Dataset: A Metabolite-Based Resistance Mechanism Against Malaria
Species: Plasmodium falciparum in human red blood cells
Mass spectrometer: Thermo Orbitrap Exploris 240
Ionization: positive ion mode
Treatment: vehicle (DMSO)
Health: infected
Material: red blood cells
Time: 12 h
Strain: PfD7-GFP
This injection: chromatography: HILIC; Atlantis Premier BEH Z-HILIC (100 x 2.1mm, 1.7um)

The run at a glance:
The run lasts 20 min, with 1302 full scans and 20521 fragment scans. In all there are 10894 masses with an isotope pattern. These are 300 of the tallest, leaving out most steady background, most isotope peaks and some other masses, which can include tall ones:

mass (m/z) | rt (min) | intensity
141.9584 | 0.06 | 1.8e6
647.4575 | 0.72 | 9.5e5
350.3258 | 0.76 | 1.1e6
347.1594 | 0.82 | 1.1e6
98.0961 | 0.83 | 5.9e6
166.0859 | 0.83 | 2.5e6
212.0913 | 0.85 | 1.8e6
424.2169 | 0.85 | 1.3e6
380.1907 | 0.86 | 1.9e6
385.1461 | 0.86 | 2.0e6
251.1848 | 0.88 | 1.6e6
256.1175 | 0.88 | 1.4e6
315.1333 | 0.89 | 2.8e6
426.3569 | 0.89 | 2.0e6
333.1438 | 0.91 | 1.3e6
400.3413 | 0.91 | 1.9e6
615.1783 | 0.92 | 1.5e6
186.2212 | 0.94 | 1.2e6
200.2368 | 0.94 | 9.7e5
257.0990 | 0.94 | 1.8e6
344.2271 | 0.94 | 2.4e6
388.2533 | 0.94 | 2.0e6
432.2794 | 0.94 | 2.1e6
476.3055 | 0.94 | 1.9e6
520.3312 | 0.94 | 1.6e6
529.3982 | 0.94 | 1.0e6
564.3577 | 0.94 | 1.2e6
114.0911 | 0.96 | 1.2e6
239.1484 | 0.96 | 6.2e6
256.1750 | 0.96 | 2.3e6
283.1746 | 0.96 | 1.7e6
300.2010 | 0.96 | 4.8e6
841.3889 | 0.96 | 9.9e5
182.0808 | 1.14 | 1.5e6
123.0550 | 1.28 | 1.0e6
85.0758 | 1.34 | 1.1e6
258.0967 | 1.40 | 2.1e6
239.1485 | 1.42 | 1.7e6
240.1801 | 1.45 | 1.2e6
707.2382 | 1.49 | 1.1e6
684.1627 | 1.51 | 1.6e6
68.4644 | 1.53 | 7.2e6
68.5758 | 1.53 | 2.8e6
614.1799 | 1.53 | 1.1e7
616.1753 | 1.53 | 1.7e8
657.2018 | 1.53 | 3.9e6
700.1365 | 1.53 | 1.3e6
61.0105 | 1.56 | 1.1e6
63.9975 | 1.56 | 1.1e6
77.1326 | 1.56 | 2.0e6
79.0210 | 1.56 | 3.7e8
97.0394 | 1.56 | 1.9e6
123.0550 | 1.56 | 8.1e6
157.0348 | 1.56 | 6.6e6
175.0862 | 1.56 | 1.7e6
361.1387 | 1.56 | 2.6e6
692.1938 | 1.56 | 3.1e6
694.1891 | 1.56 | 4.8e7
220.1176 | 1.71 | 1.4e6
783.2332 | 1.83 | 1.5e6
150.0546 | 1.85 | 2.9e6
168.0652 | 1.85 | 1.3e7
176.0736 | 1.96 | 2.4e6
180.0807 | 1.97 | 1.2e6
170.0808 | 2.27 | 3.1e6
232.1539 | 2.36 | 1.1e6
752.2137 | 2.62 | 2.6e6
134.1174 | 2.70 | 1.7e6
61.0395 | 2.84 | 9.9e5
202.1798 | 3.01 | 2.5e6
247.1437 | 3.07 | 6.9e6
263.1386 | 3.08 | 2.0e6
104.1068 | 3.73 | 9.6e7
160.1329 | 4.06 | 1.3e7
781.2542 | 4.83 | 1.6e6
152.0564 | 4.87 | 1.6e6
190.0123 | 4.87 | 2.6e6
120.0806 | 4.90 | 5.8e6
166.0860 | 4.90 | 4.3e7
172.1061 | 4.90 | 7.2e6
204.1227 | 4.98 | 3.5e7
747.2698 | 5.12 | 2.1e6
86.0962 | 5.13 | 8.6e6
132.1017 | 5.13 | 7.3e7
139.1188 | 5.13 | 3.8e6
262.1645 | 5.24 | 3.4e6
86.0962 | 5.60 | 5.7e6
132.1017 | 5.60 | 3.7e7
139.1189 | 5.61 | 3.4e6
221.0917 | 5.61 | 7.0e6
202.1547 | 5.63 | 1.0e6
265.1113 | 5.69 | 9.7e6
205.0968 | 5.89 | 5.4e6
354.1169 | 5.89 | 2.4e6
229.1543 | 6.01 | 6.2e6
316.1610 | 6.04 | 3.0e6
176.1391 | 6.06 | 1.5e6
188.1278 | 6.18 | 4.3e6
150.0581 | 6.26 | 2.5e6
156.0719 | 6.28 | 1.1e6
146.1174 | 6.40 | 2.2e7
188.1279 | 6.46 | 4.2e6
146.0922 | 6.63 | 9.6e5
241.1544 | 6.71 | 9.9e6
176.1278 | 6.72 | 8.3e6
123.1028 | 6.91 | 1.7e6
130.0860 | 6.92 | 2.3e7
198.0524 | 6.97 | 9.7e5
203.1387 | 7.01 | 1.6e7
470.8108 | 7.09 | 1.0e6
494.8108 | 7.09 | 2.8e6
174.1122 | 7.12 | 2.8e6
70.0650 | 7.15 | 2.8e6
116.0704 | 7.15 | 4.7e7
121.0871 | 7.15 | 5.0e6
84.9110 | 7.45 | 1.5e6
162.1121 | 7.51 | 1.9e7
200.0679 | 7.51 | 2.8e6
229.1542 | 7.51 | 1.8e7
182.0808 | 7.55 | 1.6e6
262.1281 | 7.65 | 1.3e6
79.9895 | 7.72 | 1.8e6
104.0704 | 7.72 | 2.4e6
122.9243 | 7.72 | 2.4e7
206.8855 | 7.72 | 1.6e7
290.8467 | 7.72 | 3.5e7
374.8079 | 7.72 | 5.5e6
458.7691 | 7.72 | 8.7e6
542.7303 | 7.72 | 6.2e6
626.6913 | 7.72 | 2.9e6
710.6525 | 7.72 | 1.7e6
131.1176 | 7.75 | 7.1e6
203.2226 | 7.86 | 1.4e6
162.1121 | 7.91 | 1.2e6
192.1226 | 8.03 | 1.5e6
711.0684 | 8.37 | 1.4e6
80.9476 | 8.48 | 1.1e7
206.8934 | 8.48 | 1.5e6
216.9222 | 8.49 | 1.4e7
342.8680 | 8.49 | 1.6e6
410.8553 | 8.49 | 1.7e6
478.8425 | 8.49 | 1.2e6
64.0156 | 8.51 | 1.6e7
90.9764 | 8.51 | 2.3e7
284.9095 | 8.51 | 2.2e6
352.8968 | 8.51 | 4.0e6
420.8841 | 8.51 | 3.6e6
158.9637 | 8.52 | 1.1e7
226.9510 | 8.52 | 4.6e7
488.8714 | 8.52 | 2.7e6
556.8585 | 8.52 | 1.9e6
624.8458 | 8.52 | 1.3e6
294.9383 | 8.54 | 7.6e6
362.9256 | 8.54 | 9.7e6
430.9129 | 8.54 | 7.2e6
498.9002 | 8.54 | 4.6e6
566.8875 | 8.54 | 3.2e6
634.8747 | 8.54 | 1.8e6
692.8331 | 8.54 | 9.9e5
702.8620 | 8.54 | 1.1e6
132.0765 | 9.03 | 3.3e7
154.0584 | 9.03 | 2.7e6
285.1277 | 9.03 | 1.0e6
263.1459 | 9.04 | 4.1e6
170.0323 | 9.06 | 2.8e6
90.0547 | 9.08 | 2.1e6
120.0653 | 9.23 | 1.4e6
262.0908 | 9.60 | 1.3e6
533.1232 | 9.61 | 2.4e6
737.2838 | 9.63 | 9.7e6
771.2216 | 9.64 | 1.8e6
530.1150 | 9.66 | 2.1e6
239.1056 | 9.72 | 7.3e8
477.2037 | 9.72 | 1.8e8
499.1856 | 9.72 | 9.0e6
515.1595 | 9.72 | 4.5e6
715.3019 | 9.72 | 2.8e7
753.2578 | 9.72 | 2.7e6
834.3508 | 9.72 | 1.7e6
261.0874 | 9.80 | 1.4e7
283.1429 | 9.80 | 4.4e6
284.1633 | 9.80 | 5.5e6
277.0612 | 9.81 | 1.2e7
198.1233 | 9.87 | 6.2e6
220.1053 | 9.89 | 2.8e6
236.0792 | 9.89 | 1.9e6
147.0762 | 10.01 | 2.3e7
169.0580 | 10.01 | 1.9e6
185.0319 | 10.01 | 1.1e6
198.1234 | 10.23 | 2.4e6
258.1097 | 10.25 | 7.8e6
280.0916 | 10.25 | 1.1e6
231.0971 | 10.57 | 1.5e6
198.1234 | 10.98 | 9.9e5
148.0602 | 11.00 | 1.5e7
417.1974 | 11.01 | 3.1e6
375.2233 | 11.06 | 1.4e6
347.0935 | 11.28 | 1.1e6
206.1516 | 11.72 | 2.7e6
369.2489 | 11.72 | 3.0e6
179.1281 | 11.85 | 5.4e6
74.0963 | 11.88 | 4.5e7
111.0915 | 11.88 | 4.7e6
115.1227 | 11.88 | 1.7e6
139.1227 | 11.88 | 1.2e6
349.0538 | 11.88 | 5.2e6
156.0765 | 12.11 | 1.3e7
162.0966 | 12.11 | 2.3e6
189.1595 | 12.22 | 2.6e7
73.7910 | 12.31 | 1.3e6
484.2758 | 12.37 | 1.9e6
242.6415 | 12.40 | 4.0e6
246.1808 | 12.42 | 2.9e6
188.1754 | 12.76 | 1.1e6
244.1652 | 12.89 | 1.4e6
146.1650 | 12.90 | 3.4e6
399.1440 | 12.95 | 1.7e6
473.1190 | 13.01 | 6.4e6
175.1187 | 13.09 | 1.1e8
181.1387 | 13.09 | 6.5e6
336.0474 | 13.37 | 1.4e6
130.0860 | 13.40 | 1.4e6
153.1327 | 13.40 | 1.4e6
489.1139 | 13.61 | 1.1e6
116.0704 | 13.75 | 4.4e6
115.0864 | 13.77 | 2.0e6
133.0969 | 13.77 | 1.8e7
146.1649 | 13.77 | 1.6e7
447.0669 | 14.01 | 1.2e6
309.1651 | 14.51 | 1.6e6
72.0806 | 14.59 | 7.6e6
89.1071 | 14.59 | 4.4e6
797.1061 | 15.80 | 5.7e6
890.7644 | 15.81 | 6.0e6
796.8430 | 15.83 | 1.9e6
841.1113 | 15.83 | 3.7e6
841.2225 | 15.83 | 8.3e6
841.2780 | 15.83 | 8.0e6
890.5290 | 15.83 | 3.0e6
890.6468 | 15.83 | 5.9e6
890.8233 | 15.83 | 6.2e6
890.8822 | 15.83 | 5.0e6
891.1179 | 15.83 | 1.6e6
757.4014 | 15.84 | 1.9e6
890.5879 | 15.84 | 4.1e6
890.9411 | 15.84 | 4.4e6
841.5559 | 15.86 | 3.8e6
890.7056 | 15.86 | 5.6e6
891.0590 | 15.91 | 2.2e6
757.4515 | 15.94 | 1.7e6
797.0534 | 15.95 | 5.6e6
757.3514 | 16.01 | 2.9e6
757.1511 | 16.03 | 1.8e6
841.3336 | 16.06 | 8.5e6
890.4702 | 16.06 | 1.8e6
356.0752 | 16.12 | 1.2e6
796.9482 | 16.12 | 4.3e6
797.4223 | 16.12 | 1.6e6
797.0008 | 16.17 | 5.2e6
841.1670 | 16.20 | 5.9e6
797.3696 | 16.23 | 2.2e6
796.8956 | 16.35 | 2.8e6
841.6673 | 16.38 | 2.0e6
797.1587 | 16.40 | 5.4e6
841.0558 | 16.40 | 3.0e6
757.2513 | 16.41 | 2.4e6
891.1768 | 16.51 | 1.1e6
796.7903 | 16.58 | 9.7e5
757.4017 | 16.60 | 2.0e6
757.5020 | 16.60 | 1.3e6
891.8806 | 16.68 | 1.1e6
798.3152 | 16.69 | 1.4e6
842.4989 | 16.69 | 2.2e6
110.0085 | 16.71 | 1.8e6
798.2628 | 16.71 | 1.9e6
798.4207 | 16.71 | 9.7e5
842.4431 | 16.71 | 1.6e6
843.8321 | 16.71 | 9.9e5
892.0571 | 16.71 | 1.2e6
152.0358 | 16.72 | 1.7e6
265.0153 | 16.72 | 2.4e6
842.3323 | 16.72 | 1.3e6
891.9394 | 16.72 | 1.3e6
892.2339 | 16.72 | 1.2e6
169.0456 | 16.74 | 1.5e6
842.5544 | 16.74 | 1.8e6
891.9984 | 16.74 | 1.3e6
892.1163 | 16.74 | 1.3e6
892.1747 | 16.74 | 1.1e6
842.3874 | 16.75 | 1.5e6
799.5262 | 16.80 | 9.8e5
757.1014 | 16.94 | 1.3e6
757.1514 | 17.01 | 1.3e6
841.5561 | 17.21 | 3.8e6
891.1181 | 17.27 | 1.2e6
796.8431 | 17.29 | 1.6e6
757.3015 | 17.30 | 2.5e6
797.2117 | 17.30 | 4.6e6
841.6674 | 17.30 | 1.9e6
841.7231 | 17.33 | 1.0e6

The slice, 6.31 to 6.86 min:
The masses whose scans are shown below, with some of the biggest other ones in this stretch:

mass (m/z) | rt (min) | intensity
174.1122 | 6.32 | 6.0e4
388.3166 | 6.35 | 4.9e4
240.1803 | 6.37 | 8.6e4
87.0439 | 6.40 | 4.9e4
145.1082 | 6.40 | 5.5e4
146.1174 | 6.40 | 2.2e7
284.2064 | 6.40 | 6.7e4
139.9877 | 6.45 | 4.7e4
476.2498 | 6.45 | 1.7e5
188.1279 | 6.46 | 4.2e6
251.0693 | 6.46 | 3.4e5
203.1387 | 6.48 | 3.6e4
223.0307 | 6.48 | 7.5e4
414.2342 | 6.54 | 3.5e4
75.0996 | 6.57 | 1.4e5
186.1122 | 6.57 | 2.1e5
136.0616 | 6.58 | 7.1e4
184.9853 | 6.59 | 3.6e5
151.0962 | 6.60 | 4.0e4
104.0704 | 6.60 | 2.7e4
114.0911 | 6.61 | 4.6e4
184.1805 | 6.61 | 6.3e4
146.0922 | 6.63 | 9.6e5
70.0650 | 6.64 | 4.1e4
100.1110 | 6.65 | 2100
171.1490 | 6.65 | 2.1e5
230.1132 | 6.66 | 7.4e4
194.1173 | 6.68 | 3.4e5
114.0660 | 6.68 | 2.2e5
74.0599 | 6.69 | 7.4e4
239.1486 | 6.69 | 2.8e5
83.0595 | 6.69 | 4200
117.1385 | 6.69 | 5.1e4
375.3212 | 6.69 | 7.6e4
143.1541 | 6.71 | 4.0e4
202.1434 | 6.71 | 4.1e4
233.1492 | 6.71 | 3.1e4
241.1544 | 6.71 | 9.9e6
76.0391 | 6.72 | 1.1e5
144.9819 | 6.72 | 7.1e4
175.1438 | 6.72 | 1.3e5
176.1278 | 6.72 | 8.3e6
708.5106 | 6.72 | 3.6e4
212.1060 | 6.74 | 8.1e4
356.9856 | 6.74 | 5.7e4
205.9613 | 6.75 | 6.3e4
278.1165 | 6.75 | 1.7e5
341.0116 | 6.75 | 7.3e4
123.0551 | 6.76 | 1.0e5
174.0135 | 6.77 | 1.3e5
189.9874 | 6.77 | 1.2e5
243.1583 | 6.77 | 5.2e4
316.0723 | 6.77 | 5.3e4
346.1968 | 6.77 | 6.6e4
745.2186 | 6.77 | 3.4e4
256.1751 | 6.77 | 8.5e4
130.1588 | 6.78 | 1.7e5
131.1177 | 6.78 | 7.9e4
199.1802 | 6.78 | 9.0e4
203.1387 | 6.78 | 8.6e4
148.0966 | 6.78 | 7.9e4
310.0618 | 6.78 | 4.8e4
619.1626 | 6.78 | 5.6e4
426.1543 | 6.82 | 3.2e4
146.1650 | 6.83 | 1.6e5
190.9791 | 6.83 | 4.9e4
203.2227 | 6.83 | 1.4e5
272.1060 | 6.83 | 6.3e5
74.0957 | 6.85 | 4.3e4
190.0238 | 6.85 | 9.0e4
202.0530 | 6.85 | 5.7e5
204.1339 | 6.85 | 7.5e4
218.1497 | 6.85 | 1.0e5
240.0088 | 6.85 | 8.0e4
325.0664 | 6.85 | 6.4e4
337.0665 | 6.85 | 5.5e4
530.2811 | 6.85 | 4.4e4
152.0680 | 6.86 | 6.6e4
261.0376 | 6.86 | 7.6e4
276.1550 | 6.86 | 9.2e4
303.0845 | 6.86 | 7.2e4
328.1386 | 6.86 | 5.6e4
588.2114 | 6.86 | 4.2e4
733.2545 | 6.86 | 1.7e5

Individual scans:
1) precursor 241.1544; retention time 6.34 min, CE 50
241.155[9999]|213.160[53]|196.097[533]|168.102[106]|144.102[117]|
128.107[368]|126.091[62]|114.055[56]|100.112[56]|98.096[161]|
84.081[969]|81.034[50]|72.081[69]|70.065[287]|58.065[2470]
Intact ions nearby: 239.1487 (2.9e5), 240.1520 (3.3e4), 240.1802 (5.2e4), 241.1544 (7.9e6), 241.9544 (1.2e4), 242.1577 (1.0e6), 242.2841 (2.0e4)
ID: Composition C12H21N2O3+; not identified further. Class: Carboxylic acids and derivatives.
Assigned peaks:
241.155: precursor
196.097: C10H14NO3+ (C2H7N lost)
168.102: C9H14NO2+ (C3H7NO lost)
144.102: C7H14NO2+ (C5H7NO lost)
128.107: C7H14NO+
98.096: C6H12N+
84.081: C5H10N+
70.065: C4H8N+
58.065: C3H8N+

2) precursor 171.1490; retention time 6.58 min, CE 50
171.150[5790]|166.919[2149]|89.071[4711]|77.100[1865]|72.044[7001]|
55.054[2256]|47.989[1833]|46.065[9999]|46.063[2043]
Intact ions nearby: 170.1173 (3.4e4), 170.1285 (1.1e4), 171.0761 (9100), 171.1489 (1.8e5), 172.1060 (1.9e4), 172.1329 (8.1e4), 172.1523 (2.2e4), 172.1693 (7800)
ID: Ion formula probably C9H19N2O+.
Assigned peaks:
171.150: precursor
89.071: C3H9N2O+ (C6H10 lost)
72.044: C3H6NO+ (C6H13N lost)
55.054: C4H7+
46.065: C2H8N+
Structure candidates for C9H18N2O [M+H]+, most likely first:
3-Cyclohexyl-1,1-dimethylurea, CN(C)C(=O)NC1CCCCC1 20%
none of these 80%

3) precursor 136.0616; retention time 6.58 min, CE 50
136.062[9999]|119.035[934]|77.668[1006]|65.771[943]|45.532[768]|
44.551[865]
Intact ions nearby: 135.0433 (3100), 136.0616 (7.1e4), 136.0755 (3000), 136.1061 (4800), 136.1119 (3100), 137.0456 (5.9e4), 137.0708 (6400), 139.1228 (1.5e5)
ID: Composition C5H6N5+; not identified further. This scan alone may not settle the call.

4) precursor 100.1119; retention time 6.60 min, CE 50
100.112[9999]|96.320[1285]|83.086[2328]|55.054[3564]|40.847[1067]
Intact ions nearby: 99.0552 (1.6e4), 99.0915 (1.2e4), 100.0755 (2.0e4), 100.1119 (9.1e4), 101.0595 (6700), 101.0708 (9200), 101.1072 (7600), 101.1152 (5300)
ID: Composition C6H14N+; not identified further.
Assigned peaks:
100.112: precursor
83.086: C6H11+ (NH3 lost)
55.054: C4H7+ (C2H7N lost)

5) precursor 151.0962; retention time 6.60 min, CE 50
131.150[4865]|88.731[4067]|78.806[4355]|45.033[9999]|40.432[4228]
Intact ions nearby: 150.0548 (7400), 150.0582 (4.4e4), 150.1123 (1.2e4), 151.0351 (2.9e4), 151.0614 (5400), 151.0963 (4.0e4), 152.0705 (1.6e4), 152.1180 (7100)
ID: Composition C6H15O4+; not identified further. This scan alone may not settle the call. Some main peaks are unassigned, so the spectrum may be mixed.

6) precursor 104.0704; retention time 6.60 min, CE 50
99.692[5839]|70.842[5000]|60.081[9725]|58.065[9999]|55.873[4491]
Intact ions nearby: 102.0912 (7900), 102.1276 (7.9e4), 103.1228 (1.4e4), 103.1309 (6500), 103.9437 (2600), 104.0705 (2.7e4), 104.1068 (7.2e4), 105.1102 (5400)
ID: Likely formula C4H9NO2 ([M+H]+, ion C4H10NO2+). The spectrum may be mixed.
Assigned peaks:
60.081: C3H10N+ (CO2 lost)
58.065: C3H8N+ (CH2O2 lost)
Structure candidates for C4H9NO2 [M+H]+, most likely first:
Dimethylglycine, CN(C)CC(=O)O 10%
N-Ethylglycine, CCNCC(=O)O 6%
3-amino-1-hydroxybutan-2-one, CC(N)C(=O)CO 4%
2-aminobutyric acid, CCC(N)C(=O)O 3%
none of these 77%

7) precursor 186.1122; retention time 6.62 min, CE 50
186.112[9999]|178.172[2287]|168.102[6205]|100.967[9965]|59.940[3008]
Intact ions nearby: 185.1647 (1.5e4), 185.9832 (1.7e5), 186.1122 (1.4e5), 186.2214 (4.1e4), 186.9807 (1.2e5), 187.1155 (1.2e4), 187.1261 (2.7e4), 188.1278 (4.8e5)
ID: Likely formula C9H15NO3 ([M+H]+, ion C9H16NO3+). The spectrum may be mixed.

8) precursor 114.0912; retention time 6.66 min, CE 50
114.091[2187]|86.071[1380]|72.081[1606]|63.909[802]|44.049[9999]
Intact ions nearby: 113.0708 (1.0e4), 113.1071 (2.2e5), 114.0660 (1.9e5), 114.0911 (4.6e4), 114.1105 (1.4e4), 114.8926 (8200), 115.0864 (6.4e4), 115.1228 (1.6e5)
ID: Composition C6H12NO+; not identified further.
Assigned peaks:
114.091: precursor
72.081: C4H10N+ (C2H2O lost)
44.049: C2H6N+ (C4H6O lost)

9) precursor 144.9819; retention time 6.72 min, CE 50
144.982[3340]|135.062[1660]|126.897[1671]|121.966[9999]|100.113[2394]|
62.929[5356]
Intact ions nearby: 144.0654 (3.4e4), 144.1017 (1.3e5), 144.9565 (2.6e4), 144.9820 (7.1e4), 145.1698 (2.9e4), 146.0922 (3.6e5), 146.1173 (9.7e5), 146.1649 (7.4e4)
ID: Likely inorganic or metal-containing ion. The spectrum may be mixed.

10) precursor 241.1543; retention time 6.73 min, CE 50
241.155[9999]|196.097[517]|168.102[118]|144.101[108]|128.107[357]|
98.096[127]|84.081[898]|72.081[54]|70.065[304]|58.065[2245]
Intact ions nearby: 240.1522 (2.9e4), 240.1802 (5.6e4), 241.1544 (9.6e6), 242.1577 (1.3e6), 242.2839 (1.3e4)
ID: Composition C12H21N2O3+; not identified further. Class: Carboxylic acids and derivatives.
Assigned peaks:
241.155: precursor
196.097: C10H14NO3+ (C2H7N lost)
168.102: C9H14NO2+ (C3H7NO lost)
144.101: C7H14NO2+ (C5H7NO lost)
128.107: C7H14NO+
98.096: C6H12N+
84.081: C5H10N+
70.065: C4H8N+
58.065: C3H8N+

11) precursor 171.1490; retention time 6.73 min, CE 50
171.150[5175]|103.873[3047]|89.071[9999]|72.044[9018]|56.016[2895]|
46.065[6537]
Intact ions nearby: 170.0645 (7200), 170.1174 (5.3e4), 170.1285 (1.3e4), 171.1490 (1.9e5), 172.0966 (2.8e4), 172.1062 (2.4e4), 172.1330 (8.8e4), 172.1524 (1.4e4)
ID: Likely formula C9H18N2O ([M+H]+, ion C9H19N2O+). Class: Organic carbonic acids and derivatives.
Assigned peaks:
171.150: precursor
89.071: C3H9N2O+ (C6H10 lost)
72.044: C3H6NO+ (C6H13N lost)
46.065: C2H8N+
Structure candidates for C9H18N2O [M+H]+, most likely first:
3-Cyclohexyl-1,1-dimethylurea, CN(C)C(=O)NC1CCCCC1 15%
none of these 85%

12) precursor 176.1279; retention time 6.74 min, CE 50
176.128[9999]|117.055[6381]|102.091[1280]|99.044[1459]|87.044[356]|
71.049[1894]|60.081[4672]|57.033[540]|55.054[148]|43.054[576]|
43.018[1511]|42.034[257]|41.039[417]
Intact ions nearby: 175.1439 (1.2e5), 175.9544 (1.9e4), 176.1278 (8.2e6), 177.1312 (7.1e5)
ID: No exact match. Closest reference: Carnitine, C[N+](C)(C)CC(O)CC(=O)[O-] ([M+H]+ 162.1125), shifted by +14.0157 (+CH2). Formula C8H17NO3, [M+H]+. Reads as one more CH2 (methylated form or homolog).
Assigned peaks:
176.128: precursor
117.055: C5H9O3+ (C3H9N lost)
102.091: C5H12NO+ (C3H6O2 lost)
99.044: C5H7O2+
71.049: C4H7O+
60.081: C3H10N+
57.033: C3H5O+
55.054: C4H7+
43.054: C3H7+
43.018: C2H3O+
41.039: C3H5+

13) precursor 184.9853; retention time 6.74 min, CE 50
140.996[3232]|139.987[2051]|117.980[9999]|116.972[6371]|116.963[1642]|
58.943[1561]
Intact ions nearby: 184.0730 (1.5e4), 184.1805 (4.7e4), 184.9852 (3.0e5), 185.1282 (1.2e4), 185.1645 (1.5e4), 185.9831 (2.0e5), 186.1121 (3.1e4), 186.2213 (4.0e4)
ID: Likely inorganic or metal-containing ion.

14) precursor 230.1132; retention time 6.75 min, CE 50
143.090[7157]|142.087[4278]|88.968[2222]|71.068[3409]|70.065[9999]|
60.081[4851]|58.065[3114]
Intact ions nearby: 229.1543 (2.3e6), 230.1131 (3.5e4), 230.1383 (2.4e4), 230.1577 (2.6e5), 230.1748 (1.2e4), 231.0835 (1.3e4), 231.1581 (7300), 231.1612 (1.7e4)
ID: By mass alone: 142.087 C7H12NO2+, 70.065 C4H8N+, 60.081 C3H10N+, 58.065 C3H8N+. Possible markers: 70.065 (proline immonium). The spectrum may be mixed.

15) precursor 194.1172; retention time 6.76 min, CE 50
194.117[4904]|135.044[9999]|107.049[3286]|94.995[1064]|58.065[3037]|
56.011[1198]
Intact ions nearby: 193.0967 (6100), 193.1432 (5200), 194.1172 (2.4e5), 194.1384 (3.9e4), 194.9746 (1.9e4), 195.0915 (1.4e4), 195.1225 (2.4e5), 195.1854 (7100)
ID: Neutral losses: C3H9N to 135.044. By mass alone: 107.049 C7H7O+, 58.065 C3H8N+.

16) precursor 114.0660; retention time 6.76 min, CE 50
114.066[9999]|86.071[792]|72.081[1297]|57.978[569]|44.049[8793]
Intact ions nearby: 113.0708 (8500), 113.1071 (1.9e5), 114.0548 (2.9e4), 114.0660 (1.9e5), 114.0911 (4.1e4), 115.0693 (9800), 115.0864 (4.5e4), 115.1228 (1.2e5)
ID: [M+H]+ of C4H7N3O, probably Creatinine, CN1CC(=O)NC1=N. Class: Carboxylic acids and derivatives.
Assigned peaks:
114.066: precursor
86.071: C3H8N3+ (CO lost)
44.049: C2H6N+ (C2H2N2O lost)
Structure candidates for C4H7N3O [M+H]+, most likely first:
Creatinine, CN1CC(=O)NC1=N 86%
none of these 14%

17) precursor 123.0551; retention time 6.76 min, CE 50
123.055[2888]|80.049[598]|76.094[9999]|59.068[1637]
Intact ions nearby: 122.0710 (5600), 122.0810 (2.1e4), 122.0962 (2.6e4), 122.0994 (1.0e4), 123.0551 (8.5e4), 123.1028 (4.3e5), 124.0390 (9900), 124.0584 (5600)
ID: Ion formula probably C6H7N2O+. Some main peaks are unassigned, so the spectrum may be mixed. The spectrum may be mixed.

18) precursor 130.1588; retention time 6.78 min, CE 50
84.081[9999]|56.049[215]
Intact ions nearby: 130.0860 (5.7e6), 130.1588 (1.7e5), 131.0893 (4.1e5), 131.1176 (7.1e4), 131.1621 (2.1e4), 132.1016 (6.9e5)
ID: Ion formula probably C8H20N+. Some main peaks are unassigned, so the spectrum may be mixed. The spectrum may be mixed.

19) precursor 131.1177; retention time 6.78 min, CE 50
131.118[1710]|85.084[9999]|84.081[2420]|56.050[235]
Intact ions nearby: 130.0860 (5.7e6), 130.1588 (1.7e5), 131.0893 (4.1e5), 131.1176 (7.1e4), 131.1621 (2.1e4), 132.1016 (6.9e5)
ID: Likely formula C6H14N2O ([M+H]+, ion C6H15N2O+). Some main peaks are unassigned, so the spectrum may be mixed. The spectrum may be mixed.

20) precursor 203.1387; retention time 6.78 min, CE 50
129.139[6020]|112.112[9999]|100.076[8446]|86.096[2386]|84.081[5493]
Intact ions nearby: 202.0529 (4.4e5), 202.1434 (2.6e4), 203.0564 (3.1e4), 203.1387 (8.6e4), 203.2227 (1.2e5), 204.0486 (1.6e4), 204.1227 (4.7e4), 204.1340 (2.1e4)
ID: [M+H]+ of C9H18N2O3; best candidate, uncertain: N-Acetylisoputreanine, CC(=O)NCCCNCCCC(=O)O. Class: Carboxylic acids and derivatives. The spectrum may be mixed.
Assigned peaks:
129.139: C7H17N2+ (C2H2O3 lost)
112.112: C7H14N+ (C2H5NO3 lost)
100.076: C5H10NO+
86.096: C5H12N+
84.081: C5H10N+
Structure candidates for C9H18N2O3 [M+H]+, most likely first:
N-Acetylisoputreanine, CC(=O)NCCCNCCCC(=O)O 55%
none of these 45%

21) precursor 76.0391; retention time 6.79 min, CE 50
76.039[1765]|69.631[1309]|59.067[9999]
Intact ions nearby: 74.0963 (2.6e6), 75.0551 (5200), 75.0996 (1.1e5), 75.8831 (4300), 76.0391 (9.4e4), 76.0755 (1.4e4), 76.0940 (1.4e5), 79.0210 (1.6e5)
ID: Ion formula probably C2H6NO2+. This scan alone may not settle the call. The spectrum may be mixed.

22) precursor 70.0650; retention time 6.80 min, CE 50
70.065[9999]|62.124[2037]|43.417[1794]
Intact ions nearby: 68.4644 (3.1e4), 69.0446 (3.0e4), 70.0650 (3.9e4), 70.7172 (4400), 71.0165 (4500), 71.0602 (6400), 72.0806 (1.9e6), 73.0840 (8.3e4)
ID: Ion formula probably C4H8N+. Possibly formed in the source.

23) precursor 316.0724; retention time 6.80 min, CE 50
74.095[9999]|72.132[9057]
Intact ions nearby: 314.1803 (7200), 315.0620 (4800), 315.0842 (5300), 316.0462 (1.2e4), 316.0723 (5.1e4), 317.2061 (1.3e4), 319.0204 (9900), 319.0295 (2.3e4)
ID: Ion formula probably C10H19KN3O4S+. Another ion of the same compound would help confirm this. Some main peaks are unassigned, so the spectrum may be mixed.

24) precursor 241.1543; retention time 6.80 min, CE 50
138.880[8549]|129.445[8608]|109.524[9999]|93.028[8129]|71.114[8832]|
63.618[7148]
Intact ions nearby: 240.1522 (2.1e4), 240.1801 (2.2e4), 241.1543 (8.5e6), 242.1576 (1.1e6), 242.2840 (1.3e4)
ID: Ion formula probably C12H21N2O3+. This scan alone may not settle the call. Some main peaks are unassigned, so the spectrum may be mixed.

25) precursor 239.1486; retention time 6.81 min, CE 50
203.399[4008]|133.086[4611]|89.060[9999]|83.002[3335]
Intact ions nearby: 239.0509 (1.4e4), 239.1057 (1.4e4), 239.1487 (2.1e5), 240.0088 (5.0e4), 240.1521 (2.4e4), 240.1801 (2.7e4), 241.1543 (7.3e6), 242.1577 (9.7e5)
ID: Likely formula C10H22O6 ([M+H]+, ion C10H23O6+).
Assigned peaks:
133.086: C6H13O3+
89.060: C4H9O2+
Structure candidates for C10H22O6 [M+H]+, most likely first:
pentaethylene glycol, OCCOCCOCCOCCOCCO 46%
none of these 54%

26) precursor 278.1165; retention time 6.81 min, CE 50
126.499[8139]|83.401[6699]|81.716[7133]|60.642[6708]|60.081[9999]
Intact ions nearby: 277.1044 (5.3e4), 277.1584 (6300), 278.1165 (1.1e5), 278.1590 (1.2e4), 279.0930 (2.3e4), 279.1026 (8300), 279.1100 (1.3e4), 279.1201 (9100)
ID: Ion formula probably C10H20N3O4S+. This scan alone may not settle the call. Some main peaks are unassigned, so the spectrum may be mixed.

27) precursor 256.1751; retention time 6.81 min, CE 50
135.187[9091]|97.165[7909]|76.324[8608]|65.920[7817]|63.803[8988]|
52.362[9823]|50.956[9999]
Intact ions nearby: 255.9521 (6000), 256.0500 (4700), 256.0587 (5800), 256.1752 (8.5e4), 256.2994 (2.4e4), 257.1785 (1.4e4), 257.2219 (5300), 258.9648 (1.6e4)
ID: Composition C10H26NO6+; not identified further. Another ion of the same compound would help confirm this. Some main peaks are unassigned, so the spectrum may be mixed.

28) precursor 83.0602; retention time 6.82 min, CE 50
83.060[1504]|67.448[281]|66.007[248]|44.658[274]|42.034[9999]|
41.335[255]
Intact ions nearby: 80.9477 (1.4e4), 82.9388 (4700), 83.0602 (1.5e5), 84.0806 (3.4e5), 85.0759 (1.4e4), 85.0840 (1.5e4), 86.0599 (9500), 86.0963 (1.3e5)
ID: Composition C4H7N2+; not identified further. This scan alone may not settle the call.
Assigned peaks:
83.060: precursor
42.034: C2H4N+ (C2H3N lost)

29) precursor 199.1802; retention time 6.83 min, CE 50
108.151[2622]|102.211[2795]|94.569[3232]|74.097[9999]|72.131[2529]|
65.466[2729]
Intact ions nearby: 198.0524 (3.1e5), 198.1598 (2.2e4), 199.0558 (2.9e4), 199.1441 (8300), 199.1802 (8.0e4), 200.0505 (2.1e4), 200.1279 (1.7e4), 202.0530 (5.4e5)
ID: Composition C11H23N2O+; not identified further. This scan alone may not settle the call. Some main peaks are unassigned, so the spectrum may be mixed.

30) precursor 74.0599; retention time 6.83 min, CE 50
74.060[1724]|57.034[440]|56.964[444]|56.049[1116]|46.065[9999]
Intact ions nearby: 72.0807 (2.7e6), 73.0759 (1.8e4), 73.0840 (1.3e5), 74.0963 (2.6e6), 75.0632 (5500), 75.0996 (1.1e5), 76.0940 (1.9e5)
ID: Likely formula C3H7NO ([M+H]+, ion C3H8NO+). Class: Carboxylic acids and derivatives. The spectrum may be mixed.
Assigned peaks:
74.060: precursor
57.034: C3H5O+ (NH3 lost)
56.049: C3H6N+ (H2O lost)
46.065: C2H8N+ (CO lost)
Structure candidates for C3H7NO [M+H]+, most likely first:
Dimethylformamide, CN(C)C=O 49%
N-Methylacetamide, CNC(C)=O 3%
none of these 48%

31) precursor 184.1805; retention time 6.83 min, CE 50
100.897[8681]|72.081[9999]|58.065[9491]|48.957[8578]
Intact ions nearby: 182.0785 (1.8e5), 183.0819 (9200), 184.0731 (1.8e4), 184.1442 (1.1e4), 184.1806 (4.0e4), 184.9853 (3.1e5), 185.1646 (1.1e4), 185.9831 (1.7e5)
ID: Likely formula C10H21N3 ([M+H]+, ion C10H22N3+).
Assigned peaks:
72.081: C4H10N+
58.065: C3H8N+
Structure candidates for C10H21N3 [M+H]+, most likely first:
3-(butyliminomethylideneamino)-N,N-dimethylpropan-1-amine, CCCCN=C=NCCCN(C)C 10%
none of these 90%

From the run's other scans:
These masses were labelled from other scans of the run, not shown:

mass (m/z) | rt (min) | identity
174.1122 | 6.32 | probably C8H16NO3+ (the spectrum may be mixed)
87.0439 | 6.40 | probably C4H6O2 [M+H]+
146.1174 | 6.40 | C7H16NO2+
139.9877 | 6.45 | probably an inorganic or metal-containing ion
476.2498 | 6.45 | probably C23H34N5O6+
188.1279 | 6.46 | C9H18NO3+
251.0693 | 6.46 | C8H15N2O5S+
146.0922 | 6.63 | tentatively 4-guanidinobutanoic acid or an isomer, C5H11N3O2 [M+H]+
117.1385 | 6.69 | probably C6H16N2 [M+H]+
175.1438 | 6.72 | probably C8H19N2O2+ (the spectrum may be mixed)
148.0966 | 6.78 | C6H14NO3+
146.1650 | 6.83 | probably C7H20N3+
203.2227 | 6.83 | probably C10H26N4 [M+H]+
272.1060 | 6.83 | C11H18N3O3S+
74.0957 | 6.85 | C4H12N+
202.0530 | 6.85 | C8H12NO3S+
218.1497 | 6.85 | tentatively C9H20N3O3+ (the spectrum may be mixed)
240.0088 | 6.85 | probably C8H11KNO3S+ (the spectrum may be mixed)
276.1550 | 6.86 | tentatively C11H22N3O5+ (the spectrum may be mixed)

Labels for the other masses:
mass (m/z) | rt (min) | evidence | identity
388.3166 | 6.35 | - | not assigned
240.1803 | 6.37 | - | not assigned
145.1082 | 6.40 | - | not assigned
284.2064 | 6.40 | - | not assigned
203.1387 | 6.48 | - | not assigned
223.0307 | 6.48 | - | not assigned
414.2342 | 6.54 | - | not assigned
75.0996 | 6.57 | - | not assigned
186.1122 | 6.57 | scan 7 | probably C9H15NO3 [M+H]+ (the spectrum may be mixed)
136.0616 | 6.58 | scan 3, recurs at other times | probably C5H6N5+ (perhaps background, or a peak's tail)
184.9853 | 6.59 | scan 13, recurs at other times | probably an inorganic or metal-containing ion (perhaps background, or a peak's tail)
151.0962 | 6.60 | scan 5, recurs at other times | probably C6H15O4+ (the spectrum may be mixed) (perhaps background, or a peak's tail)
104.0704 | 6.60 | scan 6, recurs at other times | probably C4H9NO2 [M+H]+ (the spectrum may be mixed) (perhaps background, or a peak's tail)
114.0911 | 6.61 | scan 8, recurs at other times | C6H12NO+ (perhaps background, or a peak's tail)
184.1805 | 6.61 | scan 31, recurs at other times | probably C10H21N3 [M+H]+ (perhaps background, or a peak's tail)
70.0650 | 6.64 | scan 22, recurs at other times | tentatively C4H8N+ (perhaps background, or a peak's tail)
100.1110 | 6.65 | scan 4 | C6H14N+
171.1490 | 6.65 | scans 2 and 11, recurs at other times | probably C9H18N2O [M+H]+ (perhaps background, or a peak's tail)
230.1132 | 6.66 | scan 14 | not assigned
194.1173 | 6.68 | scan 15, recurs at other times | not assigned (perhaps background, or a peak's tail)
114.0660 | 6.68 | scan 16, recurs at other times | likely Creatinine, C4H7N3O [M+H]+ (perhaps background, or a peak's tail)
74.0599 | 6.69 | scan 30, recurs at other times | probably C3H7NO [M+H]+ (the spectrum may be mixed) (perhaps background, or a peak's tail)
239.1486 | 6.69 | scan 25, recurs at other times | probably C10H22O6 [M+H]+ (perhaps background, or a peak's tail)
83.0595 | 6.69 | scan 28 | probably C4H7N2+
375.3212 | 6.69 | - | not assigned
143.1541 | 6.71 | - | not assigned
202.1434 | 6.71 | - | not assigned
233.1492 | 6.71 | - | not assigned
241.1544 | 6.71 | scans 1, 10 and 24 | C12H21N2O3+
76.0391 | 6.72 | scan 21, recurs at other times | tentatively C2H6NO2+ (the spectrum may be mixed) (perhaps background, or a peak's tail)
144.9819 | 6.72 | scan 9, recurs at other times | probably an inorganic or metal-containing ion (perhaps background, or a peak's tail)
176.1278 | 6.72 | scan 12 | probably C8H17NO3 [M+H]+
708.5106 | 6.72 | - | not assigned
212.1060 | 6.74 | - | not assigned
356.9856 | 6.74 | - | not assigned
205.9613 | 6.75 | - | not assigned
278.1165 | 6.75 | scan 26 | tentatively C10H20N3O4S+ (the spectrum may be mixed)
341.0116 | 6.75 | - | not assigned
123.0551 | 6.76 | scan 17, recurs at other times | tentatively C6H7N2O+ (the spectrum may be mixed) (perhaps background, or a peak's tail)
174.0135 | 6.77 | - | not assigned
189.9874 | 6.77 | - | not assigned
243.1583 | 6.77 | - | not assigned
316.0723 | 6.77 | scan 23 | tentatively C10H19KN3O4S+ (the spectrum may be mixed)
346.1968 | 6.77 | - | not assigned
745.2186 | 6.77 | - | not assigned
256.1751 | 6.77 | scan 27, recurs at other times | probably C10H26NO6+ (the spectrum may be mixed) (perhaps background, or a peak's tail)
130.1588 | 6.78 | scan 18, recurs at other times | tentatively C8H20N+ (the spectrum may be mixed) (perhaps background, or a peak's tail)
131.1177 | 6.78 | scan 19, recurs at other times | probably C6H14N2O [M+H]+ (the spectrum may be mixed) (perhaps background, or a peak's tail)
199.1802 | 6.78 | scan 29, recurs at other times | probably C11H23N2O+ (the spectrum may be mixed) (perhaps background, or a peak's tail)
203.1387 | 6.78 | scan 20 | tentatively N-Acetylisoputreanine, C9H18N2O3 [M+H]+ (the spectrum may be mixed)
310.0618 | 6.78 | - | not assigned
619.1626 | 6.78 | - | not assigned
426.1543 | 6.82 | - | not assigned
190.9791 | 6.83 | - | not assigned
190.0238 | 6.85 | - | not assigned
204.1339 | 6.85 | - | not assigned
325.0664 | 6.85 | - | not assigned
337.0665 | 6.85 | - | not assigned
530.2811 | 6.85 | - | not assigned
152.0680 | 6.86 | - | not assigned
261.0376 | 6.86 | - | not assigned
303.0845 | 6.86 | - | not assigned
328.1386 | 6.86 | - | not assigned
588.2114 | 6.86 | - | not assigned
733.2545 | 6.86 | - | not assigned